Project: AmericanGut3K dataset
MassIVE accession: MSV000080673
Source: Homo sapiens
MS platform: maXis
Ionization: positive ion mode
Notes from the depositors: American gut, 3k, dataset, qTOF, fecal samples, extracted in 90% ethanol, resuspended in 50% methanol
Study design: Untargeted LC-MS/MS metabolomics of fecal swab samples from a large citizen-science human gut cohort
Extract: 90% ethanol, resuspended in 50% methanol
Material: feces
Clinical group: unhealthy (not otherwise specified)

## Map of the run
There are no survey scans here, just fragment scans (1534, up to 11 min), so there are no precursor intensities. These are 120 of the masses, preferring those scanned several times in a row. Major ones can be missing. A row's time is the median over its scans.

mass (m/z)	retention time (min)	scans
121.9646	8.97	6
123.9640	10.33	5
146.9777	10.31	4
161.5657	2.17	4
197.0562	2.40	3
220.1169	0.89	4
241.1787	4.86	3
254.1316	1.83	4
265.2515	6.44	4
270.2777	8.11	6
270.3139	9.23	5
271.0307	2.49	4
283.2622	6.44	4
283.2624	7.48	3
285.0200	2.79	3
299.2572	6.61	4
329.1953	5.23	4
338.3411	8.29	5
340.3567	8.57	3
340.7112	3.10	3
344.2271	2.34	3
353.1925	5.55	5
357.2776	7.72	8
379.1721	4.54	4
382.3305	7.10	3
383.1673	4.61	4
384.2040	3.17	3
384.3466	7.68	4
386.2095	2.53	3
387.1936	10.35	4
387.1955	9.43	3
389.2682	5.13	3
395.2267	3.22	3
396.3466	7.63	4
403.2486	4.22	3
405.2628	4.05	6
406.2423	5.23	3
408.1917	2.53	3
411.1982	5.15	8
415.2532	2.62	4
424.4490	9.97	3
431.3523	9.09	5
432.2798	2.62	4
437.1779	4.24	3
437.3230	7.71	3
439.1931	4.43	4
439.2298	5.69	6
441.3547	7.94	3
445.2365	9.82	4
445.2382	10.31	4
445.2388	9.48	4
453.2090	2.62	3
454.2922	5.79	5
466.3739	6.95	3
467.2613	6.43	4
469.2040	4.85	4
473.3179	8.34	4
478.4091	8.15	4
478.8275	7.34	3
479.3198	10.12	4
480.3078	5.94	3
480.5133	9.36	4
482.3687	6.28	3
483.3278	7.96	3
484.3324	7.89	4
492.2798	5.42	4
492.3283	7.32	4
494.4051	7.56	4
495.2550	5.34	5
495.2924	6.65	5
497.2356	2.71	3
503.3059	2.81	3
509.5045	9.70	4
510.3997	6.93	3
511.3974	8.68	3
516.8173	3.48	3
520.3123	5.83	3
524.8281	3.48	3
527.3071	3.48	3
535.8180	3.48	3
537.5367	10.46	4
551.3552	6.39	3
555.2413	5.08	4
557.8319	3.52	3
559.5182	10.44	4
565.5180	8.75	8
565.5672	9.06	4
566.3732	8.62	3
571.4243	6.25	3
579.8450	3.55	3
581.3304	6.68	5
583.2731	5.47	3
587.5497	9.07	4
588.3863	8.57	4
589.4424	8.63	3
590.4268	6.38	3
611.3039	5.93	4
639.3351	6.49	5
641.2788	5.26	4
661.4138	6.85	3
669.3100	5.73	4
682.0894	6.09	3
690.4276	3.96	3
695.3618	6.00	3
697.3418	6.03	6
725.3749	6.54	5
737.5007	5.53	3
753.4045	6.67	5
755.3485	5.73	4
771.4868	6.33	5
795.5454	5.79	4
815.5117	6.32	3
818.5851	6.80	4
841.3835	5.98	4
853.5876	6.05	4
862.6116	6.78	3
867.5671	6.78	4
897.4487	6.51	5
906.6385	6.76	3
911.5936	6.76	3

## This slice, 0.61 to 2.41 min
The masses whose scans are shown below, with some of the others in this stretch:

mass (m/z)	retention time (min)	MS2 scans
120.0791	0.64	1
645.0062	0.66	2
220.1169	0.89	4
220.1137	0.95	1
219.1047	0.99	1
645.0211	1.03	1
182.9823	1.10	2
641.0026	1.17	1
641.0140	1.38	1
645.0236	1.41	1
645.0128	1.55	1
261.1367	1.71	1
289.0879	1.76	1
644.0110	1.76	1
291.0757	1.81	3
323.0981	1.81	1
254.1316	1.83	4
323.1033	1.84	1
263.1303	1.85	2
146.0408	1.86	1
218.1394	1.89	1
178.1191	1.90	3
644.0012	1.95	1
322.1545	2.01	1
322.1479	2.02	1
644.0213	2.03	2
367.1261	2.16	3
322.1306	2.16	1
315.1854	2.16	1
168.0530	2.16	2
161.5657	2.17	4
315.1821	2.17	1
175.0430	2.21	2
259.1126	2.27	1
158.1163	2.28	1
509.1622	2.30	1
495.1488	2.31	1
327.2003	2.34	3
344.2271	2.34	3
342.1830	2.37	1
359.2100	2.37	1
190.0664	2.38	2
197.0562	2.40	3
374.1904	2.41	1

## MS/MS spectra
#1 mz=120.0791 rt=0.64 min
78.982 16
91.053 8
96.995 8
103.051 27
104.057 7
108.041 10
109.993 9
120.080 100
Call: Ion formula probably C6H11NNa+. This scan alone may not settle the call.

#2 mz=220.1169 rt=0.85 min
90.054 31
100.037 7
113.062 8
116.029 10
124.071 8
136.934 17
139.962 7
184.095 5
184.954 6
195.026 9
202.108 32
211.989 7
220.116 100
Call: C9H18NO5+; most likely C9H17NO5 as [M+H]+. No structure assigned.

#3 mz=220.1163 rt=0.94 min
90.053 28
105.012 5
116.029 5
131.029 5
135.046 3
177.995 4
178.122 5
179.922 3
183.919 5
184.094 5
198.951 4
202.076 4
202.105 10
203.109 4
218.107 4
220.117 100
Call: The ion is C9H18NO5+. This scan alone may not settle the call.

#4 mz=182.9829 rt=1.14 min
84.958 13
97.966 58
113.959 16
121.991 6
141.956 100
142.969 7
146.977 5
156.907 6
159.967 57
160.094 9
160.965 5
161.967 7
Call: Reads as inorganic or metal-containing ion. Confidence 0.80.

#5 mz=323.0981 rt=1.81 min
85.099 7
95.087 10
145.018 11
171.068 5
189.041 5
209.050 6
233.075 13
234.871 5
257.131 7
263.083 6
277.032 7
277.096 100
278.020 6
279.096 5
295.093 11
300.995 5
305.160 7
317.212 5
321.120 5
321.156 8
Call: Ion formula probably C11H20N2O7P+. This scan alone may not settle the call. Confidence 0.72.
Candidates for C11H19N2O7P [M+H]+, with the chance of each:
0.27 CC(C)(C)c1onc(OCP(=O)(O)O)c1CC(N)C(=O)O
0.73 none of these
Peak formulas, by exact mass:
189.041: C6H10N2O3P+ loss of C5H10O4
277.096: C10H18N2O5P+ loss of CH2O2

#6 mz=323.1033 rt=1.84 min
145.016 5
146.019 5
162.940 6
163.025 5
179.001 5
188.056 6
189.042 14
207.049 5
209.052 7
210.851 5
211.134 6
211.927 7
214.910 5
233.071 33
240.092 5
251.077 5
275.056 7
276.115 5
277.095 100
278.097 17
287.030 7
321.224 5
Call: Reads as metal adduct ion. Confidence 0.51.

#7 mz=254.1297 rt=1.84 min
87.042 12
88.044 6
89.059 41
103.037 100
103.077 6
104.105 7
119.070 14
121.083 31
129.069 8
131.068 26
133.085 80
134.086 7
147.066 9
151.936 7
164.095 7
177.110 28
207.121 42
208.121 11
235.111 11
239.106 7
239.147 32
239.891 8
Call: Small ions: 129.069 C10H9+.

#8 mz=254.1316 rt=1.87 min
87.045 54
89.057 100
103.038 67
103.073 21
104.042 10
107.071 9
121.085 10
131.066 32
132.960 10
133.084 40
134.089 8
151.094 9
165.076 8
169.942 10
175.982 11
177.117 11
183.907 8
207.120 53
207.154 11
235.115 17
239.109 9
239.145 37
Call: Small ions: 121.085 C5H13O3+, 103.038 C4H7O3+.

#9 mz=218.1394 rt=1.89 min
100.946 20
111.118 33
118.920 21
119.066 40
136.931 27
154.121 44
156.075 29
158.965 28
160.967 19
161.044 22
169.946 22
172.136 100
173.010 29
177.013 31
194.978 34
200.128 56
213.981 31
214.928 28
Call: The ion is C10H20NO4+.

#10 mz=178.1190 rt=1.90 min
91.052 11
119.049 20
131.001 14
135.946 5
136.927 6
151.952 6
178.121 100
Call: Ion formula probably C9H17NNaO+. This scan alone may not settle the call.

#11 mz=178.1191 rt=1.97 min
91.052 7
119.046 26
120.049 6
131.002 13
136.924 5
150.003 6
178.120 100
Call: Ion formula probably C9H17NNaO+. This scan alone may not settle the call. Confidence 0.72.
Peak formulas, by exact mass:
119.046: C6H8NaO+ loss of C3H9N
178.120: C9H17NNaO+ precursor

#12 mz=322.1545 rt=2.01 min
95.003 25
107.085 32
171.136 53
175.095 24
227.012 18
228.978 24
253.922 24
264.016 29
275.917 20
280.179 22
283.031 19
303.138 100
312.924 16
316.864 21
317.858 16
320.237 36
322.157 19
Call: Ion formula probably C19H20N3O2+. This scan alone may not settle the call.

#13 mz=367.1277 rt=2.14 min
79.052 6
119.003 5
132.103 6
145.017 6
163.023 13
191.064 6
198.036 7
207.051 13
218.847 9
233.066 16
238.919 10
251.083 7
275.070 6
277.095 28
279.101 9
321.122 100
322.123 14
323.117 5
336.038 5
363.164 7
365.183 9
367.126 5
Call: C20H19N2O5+; most likely C20H18N2O5 as [M+H]+. No structure assigned. This scan alone may not settle the call. Confidence 0.76.
Peak formulas, by exact mass:
275.070: C18H11O3+ loss of C2H8N2O2
277.095: C14H15NO5+•
321.122: C19H17N2O3+ loss of CH2O2
367.126: C20H19N2O5+ precursor

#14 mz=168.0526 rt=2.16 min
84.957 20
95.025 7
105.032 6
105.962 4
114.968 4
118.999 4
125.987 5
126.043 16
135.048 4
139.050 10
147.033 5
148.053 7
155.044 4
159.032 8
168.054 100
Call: Neutral losses: C2H2O to 126.043. Small ions: 139.050 C6H7N2O2+.

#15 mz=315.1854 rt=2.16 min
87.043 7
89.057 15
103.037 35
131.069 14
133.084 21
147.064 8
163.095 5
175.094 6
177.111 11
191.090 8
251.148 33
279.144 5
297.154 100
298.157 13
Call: Probably not a sample metabolite as such: magnesium adduct ion, MgC15H31O3S+. Confidence 0.50.

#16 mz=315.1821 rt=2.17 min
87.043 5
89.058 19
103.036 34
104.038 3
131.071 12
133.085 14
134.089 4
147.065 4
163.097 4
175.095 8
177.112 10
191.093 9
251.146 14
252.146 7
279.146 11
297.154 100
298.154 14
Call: Probably not a sample metabolite as such: magnesium adduct ion, MgC15H31O3S+. Confidence 0.50.

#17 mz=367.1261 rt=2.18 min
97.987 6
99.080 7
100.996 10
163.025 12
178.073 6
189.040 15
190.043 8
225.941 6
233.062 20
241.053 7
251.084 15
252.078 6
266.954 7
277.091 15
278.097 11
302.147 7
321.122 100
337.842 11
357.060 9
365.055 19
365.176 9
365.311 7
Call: Ion formula probably C20H19N2O5+. This scan alone may not settle the call.

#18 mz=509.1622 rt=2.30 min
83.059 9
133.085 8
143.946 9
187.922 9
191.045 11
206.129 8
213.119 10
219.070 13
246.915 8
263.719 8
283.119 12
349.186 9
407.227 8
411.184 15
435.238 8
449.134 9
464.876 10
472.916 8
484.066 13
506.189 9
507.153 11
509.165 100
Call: Ion formula probably C22H30NaO12+. This scan alone may not settle the call.

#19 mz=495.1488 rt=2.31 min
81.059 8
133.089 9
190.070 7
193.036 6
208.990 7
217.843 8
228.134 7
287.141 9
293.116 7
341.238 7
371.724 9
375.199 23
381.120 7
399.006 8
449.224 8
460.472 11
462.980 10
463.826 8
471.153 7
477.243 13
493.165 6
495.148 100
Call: Ion formula probably C19H28KN4O9+. Another ion of the same compound would help confirm this.

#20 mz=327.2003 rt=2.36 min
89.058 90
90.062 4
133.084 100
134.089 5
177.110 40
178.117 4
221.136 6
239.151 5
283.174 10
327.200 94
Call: Ion formula probably C14H31O8+. This scan alone may not settle the call. Some main peaks are unassigned, so the spectrum may be mixed.

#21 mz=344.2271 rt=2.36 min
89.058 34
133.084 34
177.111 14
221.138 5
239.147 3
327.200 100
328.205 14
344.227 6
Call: [M+NH4]+ of C14H30O8, probably heptaethylene glycol, OCCOCCOCCOCCOCCOCCOCCO. Confidence 0.89. Likely class: Organooxygen compounds. This scan alone may not settle the call.
Candidates for C14H30O8 [M+NH4]+, with the chance of each:
0.89 heptaethylene glycol, OCCOCCOCCOCCOCCOCCOCCO
0.11 none of these
Peak formulas, by exact mass:
177.111: C8H17O4+ (*CCOCCOCCOCCO)
327.200: C14H31O8+ loss of NH3
344.227: C14H34NO8+ precursor

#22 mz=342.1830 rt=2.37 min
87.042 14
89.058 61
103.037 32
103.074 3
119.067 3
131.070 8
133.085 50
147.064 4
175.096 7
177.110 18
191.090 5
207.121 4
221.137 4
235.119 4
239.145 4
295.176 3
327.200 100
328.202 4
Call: Probably not a sample metabolite as such: magnesium adduct ion, MgC18H28N3S+. Confidence 0.64.

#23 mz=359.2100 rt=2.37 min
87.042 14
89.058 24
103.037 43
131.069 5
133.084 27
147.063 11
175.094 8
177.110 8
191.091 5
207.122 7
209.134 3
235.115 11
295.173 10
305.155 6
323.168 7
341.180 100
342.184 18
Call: Probably not a sample metabolite as such: magnesium adduct ion, MgC17H35O4S+. Confidence 0.81.

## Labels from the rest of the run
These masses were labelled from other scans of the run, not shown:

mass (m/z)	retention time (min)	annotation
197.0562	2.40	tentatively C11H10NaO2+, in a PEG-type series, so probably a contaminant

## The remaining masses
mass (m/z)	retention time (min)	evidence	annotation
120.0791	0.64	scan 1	tentatively C6H11NNa+
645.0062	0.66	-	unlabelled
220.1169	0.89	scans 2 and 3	probably C9H17NO5 [M+H]+
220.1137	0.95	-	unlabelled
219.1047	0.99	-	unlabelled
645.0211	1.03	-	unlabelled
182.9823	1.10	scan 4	probably an inorganic or metal-containing ion
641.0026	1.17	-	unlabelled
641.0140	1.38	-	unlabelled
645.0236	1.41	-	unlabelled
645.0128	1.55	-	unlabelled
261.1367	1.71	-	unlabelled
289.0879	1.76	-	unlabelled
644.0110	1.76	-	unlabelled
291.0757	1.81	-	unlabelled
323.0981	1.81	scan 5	tentatively C11H20N2O7P+
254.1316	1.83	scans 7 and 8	unlabelled
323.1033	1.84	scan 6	probably a metal adduct ion
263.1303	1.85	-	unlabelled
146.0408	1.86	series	probably an ethoxylated polymer, one of a series 44.026 Da apart in neutral mass
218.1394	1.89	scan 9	probably C10H20NO4+
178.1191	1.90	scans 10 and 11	tentatively C9H17NNaO+
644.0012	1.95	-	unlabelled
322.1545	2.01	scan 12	tentatively C19H20N3O2+
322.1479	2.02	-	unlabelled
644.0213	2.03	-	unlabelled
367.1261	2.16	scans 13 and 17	probably C20H18N2O5 [M+H]+
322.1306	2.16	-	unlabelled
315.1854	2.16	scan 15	probably a magnesium adduct ion, in a PEG-type series, so probably a contaminant
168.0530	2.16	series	probably an ethoxylated polymer, one of a series 44.026 Da apart in neutral mass
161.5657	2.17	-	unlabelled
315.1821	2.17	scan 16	probably a magnesium adduct ion, in a PEG-type series, so probably a contaminant
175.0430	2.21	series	probably an ethoxylated polymer, one of a series 44.026 Da apart in neutral mass
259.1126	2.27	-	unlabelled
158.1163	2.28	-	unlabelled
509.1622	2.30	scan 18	tentatively C22H30NaO12+
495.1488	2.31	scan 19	tentatively C19H28KN4O9+
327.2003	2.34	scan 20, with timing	probably [M+H]+ of the molecule that gives 344.2271 (likely heptaethylene glycol), usually a lab contaminant
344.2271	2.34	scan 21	likely heptaethylene glycol, C14H30O8 [M+NH4]+, usually a lab contaminant
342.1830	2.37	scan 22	probably a magnesium adduct ion, in a PEG-type series, so probably a contaminant
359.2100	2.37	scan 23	probably a magnesium adduct ion, in a PEG-type series, so probably a contaminant
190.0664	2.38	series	probably an ethoxylated polymer, one of a series 44.026 Da apart in neutral mass
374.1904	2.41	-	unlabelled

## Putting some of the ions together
- At 2.34 min, 2 masses probably come from one molecule, likely heptaethylene glycol (C14H30O8), usually a lab contaminant: 344.2271 [M+NH4]+ and 327.2003 [M+H]+.